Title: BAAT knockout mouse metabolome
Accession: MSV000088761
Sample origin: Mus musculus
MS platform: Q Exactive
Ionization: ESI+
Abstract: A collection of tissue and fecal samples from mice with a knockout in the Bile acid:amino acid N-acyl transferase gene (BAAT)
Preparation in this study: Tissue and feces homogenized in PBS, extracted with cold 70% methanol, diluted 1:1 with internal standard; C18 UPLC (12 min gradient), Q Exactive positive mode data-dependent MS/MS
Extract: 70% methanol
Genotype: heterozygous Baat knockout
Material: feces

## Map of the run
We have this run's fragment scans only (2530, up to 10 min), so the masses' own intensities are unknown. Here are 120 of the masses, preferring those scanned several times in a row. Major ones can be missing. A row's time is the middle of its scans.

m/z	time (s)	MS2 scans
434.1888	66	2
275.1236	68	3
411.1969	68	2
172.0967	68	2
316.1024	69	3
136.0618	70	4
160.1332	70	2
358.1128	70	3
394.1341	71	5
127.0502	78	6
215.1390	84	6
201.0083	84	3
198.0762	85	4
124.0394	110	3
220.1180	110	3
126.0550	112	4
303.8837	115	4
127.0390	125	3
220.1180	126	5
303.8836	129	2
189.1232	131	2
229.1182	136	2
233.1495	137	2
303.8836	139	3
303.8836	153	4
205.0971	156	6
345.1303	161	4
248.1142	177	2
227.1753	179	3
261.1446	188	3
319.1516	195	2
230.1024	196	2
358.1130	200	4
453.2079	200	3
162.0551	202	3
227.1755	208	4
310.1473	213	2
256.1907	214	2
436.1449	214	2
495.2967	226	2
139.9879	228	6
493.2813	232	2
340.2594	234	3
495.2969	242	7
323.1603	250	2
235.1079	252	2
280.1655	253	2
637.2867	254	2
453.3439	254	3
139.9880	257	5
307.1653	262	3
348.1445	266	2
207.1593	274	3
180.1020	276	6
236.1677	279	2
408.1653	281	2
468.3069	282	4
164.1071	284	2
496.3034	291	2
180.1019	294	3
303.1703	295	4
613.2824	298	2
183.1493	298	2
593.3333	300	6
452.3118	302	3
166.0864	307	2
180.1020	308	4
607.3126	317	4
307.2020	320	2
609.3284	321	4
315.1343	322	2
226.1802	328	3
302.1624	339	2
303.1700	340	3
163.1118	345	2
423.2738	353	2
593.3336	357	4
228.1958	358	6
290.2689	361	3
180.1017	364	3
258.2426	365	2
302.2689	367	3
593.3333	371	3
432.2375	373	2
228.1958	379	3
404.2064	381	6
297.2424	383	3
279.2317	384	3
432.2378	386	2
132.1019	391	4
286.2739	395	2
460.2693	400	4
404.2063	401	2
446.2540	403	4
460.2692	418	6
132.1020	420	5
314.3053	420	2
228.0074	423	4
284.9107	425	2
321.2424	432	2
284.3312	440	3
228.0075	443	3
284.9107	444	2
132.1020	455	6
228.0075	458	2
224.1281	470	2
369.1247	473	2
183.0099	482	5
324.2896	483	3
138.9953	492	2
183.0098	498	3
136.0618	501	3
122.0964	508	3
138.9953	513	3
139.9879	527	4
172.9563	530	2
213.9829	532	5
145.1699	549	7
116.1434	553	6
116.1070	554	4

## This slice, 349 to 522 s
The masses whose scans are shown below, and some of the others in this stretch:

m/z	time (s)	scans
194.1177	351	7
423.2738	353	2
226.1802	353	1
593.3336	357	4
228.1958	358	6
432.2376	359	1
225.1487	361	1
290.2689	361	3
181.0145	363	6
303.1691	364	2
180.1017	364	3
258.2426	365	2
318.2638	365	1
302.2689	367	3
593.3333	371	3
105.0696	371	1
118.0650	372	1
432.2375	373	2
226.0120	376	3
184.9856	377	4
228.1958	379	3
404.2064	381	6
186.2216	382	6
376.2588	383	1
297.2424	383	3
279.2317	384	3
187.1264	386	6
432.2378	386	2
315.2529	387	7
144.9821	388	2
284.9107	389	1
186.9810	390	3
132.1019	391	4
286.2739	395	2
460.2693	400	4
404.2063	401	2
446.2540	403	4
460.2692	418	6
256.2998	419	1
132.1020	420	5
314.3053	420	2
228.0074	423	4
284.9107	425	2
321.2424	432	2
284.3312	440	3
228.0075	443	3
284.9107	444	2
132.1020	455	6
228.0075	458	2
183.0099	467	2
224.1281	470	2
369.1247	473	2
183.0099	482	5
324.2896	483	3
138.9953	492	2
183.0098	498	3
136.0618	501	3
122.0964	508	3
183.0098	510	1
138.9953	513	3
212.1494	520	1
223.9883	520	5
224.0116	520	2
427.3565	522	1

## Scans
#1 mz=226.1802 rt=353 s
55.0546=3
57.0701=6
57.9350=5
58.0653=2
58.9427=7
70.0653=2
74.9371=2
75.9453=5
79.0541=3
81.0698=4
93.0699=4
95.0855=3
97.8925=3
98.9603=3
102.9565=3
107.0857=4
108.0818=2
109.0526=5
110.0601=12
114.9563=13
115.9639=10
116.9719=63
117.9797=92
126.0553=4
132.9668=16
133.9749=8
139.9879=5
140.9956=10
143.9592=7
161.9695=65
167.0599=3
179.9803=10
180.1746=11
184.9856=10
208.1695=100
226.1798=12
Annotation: Likely formula C13H23NO2 ([M+H]+, ion C13H24NO2+). Much of the strong signal is not assigned to this ion.

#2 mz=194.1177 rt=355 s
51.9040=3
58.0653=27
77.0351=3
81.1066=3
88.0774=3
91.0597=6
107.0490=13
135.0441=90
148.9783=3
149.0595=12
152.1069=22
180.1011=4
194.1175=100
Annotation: [M]+ of C11H16NO2; best candidate, uncertain: (4-carboxyphenyl)methyl-trimethylazanium, C[N+](C)(C)Cc1ccc(C(=O)O)cc1.
Assigned peaks: 58.0653 C3H8N+ | 107.0490 C7H7O+ loss of C4H9NO | 135.0441 C8H7O2+ loss of C3H9N | 149.0595 C9H9O2+ loss of C2H7N | 152.1069 C9H14NO+ loss of C2H2O | 180.1011 C10H14NO2+ loss of CH2 | 194.1175 C11H16NO2+ (precursor)
Structure candidates for C11H16NO2 [M]+, most likely first: (4-carboxyphenyl)methyl-trimethylazanium, C[N+](C)(C)Cc1ccc(C(=O)O)cc1 (0.55) | (3-carboxyphenyl)methyl-trimethylazanium, C[N+](C)(C)Cc1cccc(C(=O)O)c1 (0.06) | something else (0.39)

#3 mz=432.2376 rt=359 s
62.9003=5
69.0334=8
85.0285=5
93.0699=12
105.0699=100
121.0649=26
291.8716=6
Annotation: Best ion formula, uncertain: C24H34NO6+.
Assigned peaks: 69.0334 C4H5O+ | 85.0285 C4H5O2+ | 93.0699 C7H9+ | 105.0699 C8H9+ | 121.0649 C8H9O+

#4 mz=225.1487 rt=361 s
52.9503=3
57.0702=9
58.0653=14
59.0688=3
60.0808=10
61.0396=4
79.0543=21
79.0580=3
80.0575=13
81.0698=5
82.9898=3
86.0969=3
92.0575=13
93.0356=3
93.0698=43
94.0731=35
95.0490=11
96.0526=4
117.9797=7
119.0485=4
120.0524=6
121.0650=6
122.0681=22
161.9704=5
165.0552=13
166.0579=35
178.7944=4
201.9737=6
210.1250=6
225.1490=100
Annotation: Ion formula C13H21O3+; adduct and structure open.

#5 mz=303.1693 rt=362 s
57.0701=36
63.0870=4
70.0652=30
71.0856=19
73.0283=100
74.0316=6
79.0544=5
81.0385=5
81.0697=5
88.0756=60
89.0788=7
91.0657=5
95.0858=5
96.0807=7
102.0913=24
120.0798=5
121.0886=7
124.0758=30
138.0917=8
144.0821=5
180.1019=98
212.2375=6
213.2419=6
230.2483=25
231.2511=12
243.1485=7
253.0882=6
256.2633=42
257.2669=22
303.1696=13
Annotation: Likely formula C17H22N2O3 ([M+H]+, ion C17H23N2O3+).
Assigned peaks: 57.0701 C4H9+ | 70.0652 C4H8N+ | 71.0856 C5H11+ | 73.0283 C3H5O2+ | 79.0544 C6H7+ | 81.0697 C6H9+ | 88.0756 C4H10NO+ | 95.0858 C7H11+ | 96.0807 C6H10N+ | 102.0913 C5H12NO+ | 120.0798 C8H10N+ | 124.0758 C7H10NO+ | 138.0917 C8H12NO+ | 180.1019 C10H14NO2+ | 243.1485 C15H19N2O+ loss of C2H4O2 | 303.1696 C17H23N2O3+ (precursor)

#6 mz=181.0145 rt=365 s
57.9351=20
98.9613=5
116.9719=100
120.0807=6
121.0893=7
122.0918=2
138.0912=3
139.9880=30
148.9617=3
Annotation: Likely inorganic or metal-containing ion.

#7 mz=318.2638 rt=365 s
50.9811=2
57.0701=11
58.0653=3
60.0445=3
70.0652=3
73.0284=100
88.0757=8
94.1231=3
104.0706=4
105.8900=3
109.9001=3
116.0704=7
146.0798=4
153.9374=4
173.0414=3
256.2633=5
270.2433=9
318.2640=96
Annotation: Best ion formula, uncertain: C17H36NO4+.
Assigned peaks: 57.0701 C4H9+ | 73.0284 C3H5O2+ | 88.0757 C4H10NO+ | 104.0706 C4H10NO2+ | 116.0704 C5H10NO2+ | 256.2633 C16H34NO+ loss of CH2O3 | 270.2433 C16H32NO2+ loss of CH4O2 | 318.2640 C17H36NO4+ (precursor)

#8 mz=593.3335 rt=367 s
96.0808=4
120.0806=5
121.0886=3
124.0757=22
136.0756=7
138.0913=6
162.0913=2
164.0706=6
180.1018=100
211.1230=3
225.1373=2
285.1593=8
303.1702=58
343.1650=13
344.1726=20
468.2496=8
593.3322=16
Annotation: [M+H]+ of C33H44N4O6, probably Urobilinogen, CCC1=C(C)C(Cc2[nH]c(Cc3[nH]c(CC4NC(=O)C(C)=C4CC)c(C)c3CCC(=O)O)c(CCC(=O)O)c2C)NC1=O. Class: Tetrapyrroles and derivatives.
Assigned peaks: 120.0806 C8H10N+ | 124.0757 C7H10NO+ | 136.0756 C8H10NO+ | 138.0913 C8H12NO+ | 164.0706 C9H10NO2+ | 180.1018 C10H14NO2+ | 285.1593 C17H21N2O2+ | 303.1702 C17H23N2O3+ | 343.1650 C19H23N2O4+ | 344.1726 C19H24N2O4+• | 468.2496 C26H34N3O5+ | 593.3322 C33H45N4O6+ (precursor)
Structure candidates for C33H44N4O6 [M+H]+, most likely first: Urobilinogen, CCC1=C(C)C(Cc2[nH]c(Cc3[nH]c(CC4NC(=O)C(C)=C4CC)c(C)c3CCC(=O)O)c(CCC(=O)O)c2C)NC1=O (0.71) | CCC1=C(C)C(Cc2[nH]c(Cc3[nH]c(CC4NC(=O)C(CC)=C4C)c(C)c3CCC(=O)O)c(CCC(=O)O)c2C)NC1=O (0.06) | something else (0.23)

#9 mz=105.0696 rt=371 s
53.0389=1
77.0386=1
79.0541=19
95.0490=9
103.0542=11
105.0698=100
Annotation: Ion formula C8H9+; adduct and structure open.

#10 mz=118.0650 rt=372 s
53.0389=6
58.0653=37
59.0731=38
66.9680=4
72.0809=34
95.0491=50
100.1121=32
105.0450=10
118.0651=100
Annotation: Ion formula C8H8N+; adduct and structure open.

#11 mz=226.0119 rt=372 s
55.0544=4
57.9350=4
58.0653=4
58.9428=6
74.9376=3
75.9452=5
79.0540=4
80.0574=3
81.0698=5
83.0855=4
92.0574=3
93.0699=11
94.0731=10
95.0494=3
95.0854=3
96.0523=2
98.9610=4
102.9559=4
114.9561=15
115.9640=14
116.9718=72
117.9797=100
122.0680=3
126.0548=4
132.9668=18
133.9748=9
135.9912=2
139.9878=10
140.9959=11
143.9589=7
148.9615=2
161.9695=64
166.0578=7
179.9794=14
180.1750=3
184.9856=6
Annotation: Likely inorganic or metal-containing ion.

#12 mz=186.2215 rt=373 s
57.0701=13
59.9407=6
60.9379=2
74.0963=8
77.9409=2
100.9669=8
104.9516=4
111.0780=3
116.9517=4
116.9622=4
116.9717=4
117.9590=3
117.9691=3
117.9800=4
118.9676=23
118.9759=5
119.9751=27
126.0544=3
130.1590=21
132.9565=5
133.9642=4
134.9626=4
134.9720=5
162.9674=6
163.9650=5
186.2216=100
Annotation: Ion formula C12H28N+; adduct and structure open.

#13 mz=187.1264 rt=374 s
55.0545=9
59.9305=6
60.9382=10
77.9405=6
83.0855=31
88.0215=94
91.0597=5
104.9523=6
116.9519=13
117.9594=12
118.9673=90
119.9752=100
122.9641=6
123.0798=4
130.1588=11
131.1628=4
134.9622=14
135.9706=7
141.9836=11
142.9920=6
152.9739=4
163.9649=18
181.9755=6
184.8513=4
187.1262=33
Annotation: Best ion formula, uncertain: C9H19N2S+. The call may need more than this one scan. Much of the strong signal is not assigned to this ion.

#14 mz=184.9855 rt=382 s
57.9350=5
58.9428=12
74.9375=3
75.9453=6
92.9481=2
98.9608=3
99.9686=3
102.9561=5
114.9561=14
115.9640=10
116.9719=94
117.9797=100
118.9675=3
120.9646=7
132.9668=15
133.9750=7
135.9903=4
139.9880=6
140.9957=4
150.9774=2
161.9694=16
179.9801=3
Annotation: Likely inorganic or metal-containing ion.

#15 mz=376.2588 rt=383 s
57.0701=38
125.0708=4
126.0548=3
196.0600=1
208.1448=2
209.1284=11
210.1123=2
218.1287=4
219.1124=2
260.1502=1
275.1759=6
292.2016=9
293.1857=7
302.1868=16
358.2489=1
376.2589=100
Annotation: [M+H]+ of C21H33N3O3, probably CC(C)(C)C(=O)Nc1cc(NC(=O)C(C)(C)C)cc(NC(=O)C(C)(C)C)c1. Class: Benzene and substituted derivatives.
Assigned peaks: 57.0701 C4H9+ | 125.0708 C6H9N2O+ | 126.0548 C6H8NO2+ | 208.1448 C11H18N3O+ | 209.1284 C11H17N2O2+ | 210.1123 C11H16NO3+ | 218.1287 C12H16N3O+ | 219.1124 C12H15N2O2+ | 275.1759 C16H23N2O2+ | 292.2016 C16H26N3O2+ loss of C5H8O | 293.1857 C16H25N2O3+ loss of C5H9N | 302.1868 C17H24N3O2+ loss of C4H10O | 376.2589 C21H34N3O3+ (precursor)
Structure candidates for C21H33N3O3 [M+H]+, most likely first: CC(C)(C)C(=O)Nc1cc(NC(=O)C(C)(C)C)cc(NC(=O)C(C)(C)C)c1 (0.75) | something else (0.25)

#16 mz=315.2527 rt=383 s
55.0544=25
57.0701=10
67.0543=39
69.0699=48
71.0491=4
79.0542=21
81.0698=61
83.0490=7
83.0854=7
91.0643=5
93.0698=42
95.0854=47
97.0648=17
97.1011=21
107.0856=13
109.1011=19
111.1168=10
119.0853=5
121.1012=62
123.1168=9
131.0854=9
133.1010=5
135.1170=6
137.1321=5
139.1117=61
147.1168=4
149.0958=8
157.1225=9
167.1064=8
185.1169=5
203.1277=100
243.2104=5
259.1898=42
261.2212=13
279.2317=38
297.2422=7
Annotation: [M+H]+ of C18H34O4, probably Dibutyl sebacate, CCCCOC(=O)CCCCCCCCC(=O)OCCCC. Class: Fatty Acyls.
Assigned peaks: 55.0544 C4H7+ | 57.0701 C4H9+ | 67.0543 C5H7+ | 69.0699 C5H9+ | 71.0491 C4H7O+ | 79.0542 C6H7+ | 81.0698 C6H9+ | 83.0490 C5H7O+ | 83.0854 C6H11+ | 93.0698 C7H9+ | 95.0854 C7H11+ | 97.0648 C6H9O+ | 97.1011 C7H13+ | 107.0856 C8H11+ | 109.1011 C8H13+ | 111.1168 C8H15+ | 119.0853 C9H11+ | 121.1012 C9H13+ | 123.1168 C9H15+ | 131.0854 C10H11+ | 133.1010 C10H13+ | 135.1170 C10H15+ | 137.1321 C10H17+ | 139.1117 C9H15O+ | 147.1168 C11H15+ | 149.0958 C10H13O+ | 157.1225 C9H17O2+ | 167.1064 C10H15O2+ | 185.1169 C10H17O3+ | 203.1277 C10H19O4+ | 243.2104 C18H27+ | 259.1898 C14H27O4+ loss of C4H8 | 261.2212 C18H29O+ loss of 3 H2O | 279.2317 C18H31O2+ loss of 2 H2O | 297.2422 C18H33O3+ loss of H2O
Structure candidates for C18H34O4 [M+H]+, most likely first: Dibutyl sebacate, CCCCOC(=O)CCCCCCCCC(=O)OCCCC (0.88) | something else (0.12)

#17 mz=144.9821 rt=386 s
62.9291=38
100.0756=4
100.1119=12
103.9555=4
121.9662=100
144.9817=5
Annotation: Likely inorganic or metal-containing ion. This scan alone may not settle the call.

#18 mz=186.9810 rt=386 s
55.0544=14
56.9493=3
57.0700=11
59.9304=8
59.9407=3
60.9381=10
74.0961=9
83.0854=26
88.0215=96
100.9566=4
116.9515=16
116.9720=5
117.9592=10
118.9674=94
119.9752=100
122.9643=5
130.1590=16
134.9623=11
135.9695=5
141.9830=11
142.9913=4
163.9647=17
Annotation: Likely inorganic or metal-containing ion.

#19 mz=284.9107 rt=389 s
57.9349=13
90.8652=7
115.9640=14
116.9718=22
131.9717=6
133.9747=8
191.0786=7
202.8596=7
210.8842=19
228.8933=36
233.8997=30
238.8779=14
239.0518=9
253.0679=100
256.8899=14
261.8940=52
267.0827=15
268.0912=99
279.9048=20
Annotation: Likely inorganic or metal-containing ion.

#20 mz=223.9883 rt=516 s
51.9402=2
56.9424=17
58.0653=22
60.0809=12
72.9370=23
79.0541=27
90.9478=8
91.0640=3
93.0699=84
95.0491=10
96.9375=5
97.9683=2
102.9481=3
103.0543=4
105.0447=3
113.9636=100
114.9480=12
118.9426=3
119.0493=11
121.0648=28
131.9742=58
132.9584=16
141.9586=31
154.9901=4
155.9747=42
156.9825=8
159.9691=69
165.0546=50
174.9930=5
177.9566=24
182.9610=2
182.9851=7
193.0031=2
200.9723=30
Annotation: Likely inorganic or metal-containing ion.

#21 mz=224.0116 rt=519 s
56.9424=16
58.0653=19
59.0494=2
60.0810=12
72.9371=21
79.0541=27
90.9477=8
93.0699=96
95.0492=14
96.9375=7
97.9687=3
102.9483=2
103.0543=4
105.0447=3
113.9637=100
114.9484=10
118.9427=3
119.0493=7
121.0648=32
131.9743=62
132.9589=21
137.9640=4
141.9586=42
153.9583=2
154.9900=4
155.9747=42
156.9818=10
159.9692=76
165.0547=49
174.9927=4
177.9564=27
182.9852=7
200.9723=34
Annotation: Likely inorganic or metal-containing ion. This scan alone may not settle the call.

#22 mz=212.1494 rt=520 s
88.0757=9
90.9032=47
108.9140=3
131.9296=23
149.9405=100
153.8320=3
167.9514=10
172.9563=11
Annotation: Likely inorganic or metal-containing ion.

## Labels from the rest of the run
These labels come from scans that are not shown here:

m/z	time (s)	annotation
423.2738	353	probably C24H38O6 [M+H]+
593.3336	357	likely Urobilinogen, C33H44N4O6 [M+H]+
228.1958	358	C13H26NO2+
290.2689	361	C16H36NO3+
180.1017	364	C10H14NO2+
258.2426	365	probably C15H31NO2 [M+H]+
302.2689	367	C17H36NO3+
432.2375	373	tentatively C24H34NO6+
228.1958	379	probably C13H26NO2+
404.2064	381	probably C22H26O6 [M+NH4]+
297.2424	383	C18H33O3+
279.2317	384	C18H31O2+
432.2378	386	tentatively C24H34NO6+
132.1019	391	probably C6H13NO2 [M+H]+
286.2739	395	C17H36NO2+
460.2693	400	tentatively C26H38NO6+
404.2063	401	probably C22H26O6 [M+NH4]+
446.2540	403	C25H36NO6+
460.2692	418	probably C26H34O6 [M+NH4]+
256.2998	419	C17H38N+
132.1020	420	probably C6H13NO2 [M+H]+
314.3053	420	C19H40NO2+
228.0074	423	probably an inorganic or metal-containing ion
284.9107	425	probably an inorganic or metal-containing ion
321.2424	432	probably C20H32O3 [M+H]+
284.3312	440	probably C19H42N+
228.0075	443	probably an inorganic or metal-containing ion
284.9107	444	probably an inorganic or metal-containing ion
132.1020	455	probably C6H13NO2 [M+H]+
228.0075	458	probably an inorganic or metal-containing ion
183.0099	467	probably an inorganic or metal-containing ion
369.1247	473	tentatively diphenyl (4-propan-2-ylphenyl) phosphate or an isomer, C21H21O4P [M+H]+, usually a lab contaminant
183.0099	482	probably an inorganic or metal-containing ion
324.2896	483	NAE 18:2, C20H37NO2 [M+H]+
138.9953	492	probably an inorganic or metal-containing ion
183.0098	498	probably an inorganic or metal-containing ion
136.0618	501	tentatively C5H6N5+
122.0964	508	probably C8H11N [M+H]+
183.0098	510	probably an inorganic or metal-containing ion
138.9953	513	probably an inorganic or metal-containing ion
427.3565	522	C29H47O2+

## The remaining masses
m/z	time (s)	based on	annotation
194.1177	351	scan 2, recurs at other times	tentatively (4-carboxyphenyl)methyl-trimethylazanium, C11H16NO2 [M]+, usually a lab contaminant (perhaps background, or a peak's tail)
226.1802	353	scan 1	probably C13H23NO2 [M+H]+ (the spectrum may be mixed)
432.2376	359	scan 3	tentatively C24H34NO6+
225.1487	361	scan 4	probably C13H21O3+
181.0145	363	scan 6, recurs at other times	probably an inorganic or metal-containing ion (perhaps background, or a peak's tail)
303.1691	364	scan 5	probably C17H22N2O3 [M+H]+
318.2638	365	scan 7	tentatively C17H36NO4+
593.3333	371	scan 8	likely Urobilinogen, C33H44N4O6 [M+H]+
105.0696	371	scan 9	probably C8H9+
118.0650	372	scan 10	probably C8H8N+
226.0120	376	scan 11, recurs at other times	probably an inorganic or metal-containing ion (perhaps background, or a peak's tail)
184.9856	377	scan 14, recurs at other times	probably an inorganic or metal-containing ion (perhaps background, or a peak's tail)
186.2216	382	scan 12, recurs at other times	probably C12H28N+ (perhaps background, or a peak's tail)
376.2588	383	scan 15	likely CC(C)(C)C(=O)Nc1cc(NC(=O)C(C)(C)C)cc(NC(=O)C(C)(C)C)c1, C21H33N3O3 [M+H]+, usually a lab contaminant
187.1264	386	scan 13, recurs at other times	tentatively C9H19N2S+ (the spectrum may be mixed) (perhaps background, or a peak's tail)
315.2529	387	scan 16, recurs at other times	likely Dibutyl sebacate, C18H34O4 [M+H]+, usually a lab contaminant (perhaps background, or a peak's tail)
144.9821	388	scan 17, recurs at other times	probably an inorganic or metal-containing ion (perhaps background, or a peak's tail)
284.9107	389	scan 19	probably an inorganic or metal-containing ion
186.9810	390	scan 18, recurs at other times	probably an inorganic or metal-containing ion (perhaps background, or a peak's tail)
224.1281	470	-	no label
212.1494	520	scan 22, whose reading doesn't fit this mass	no label
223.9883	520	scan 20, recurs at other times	probably an inorganic or metal-containing ion (perhaps background, or a peak's tail)
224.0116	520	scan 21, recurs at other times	probably an inorganic or metal-containing ion (perhaps background, or a peak's tail)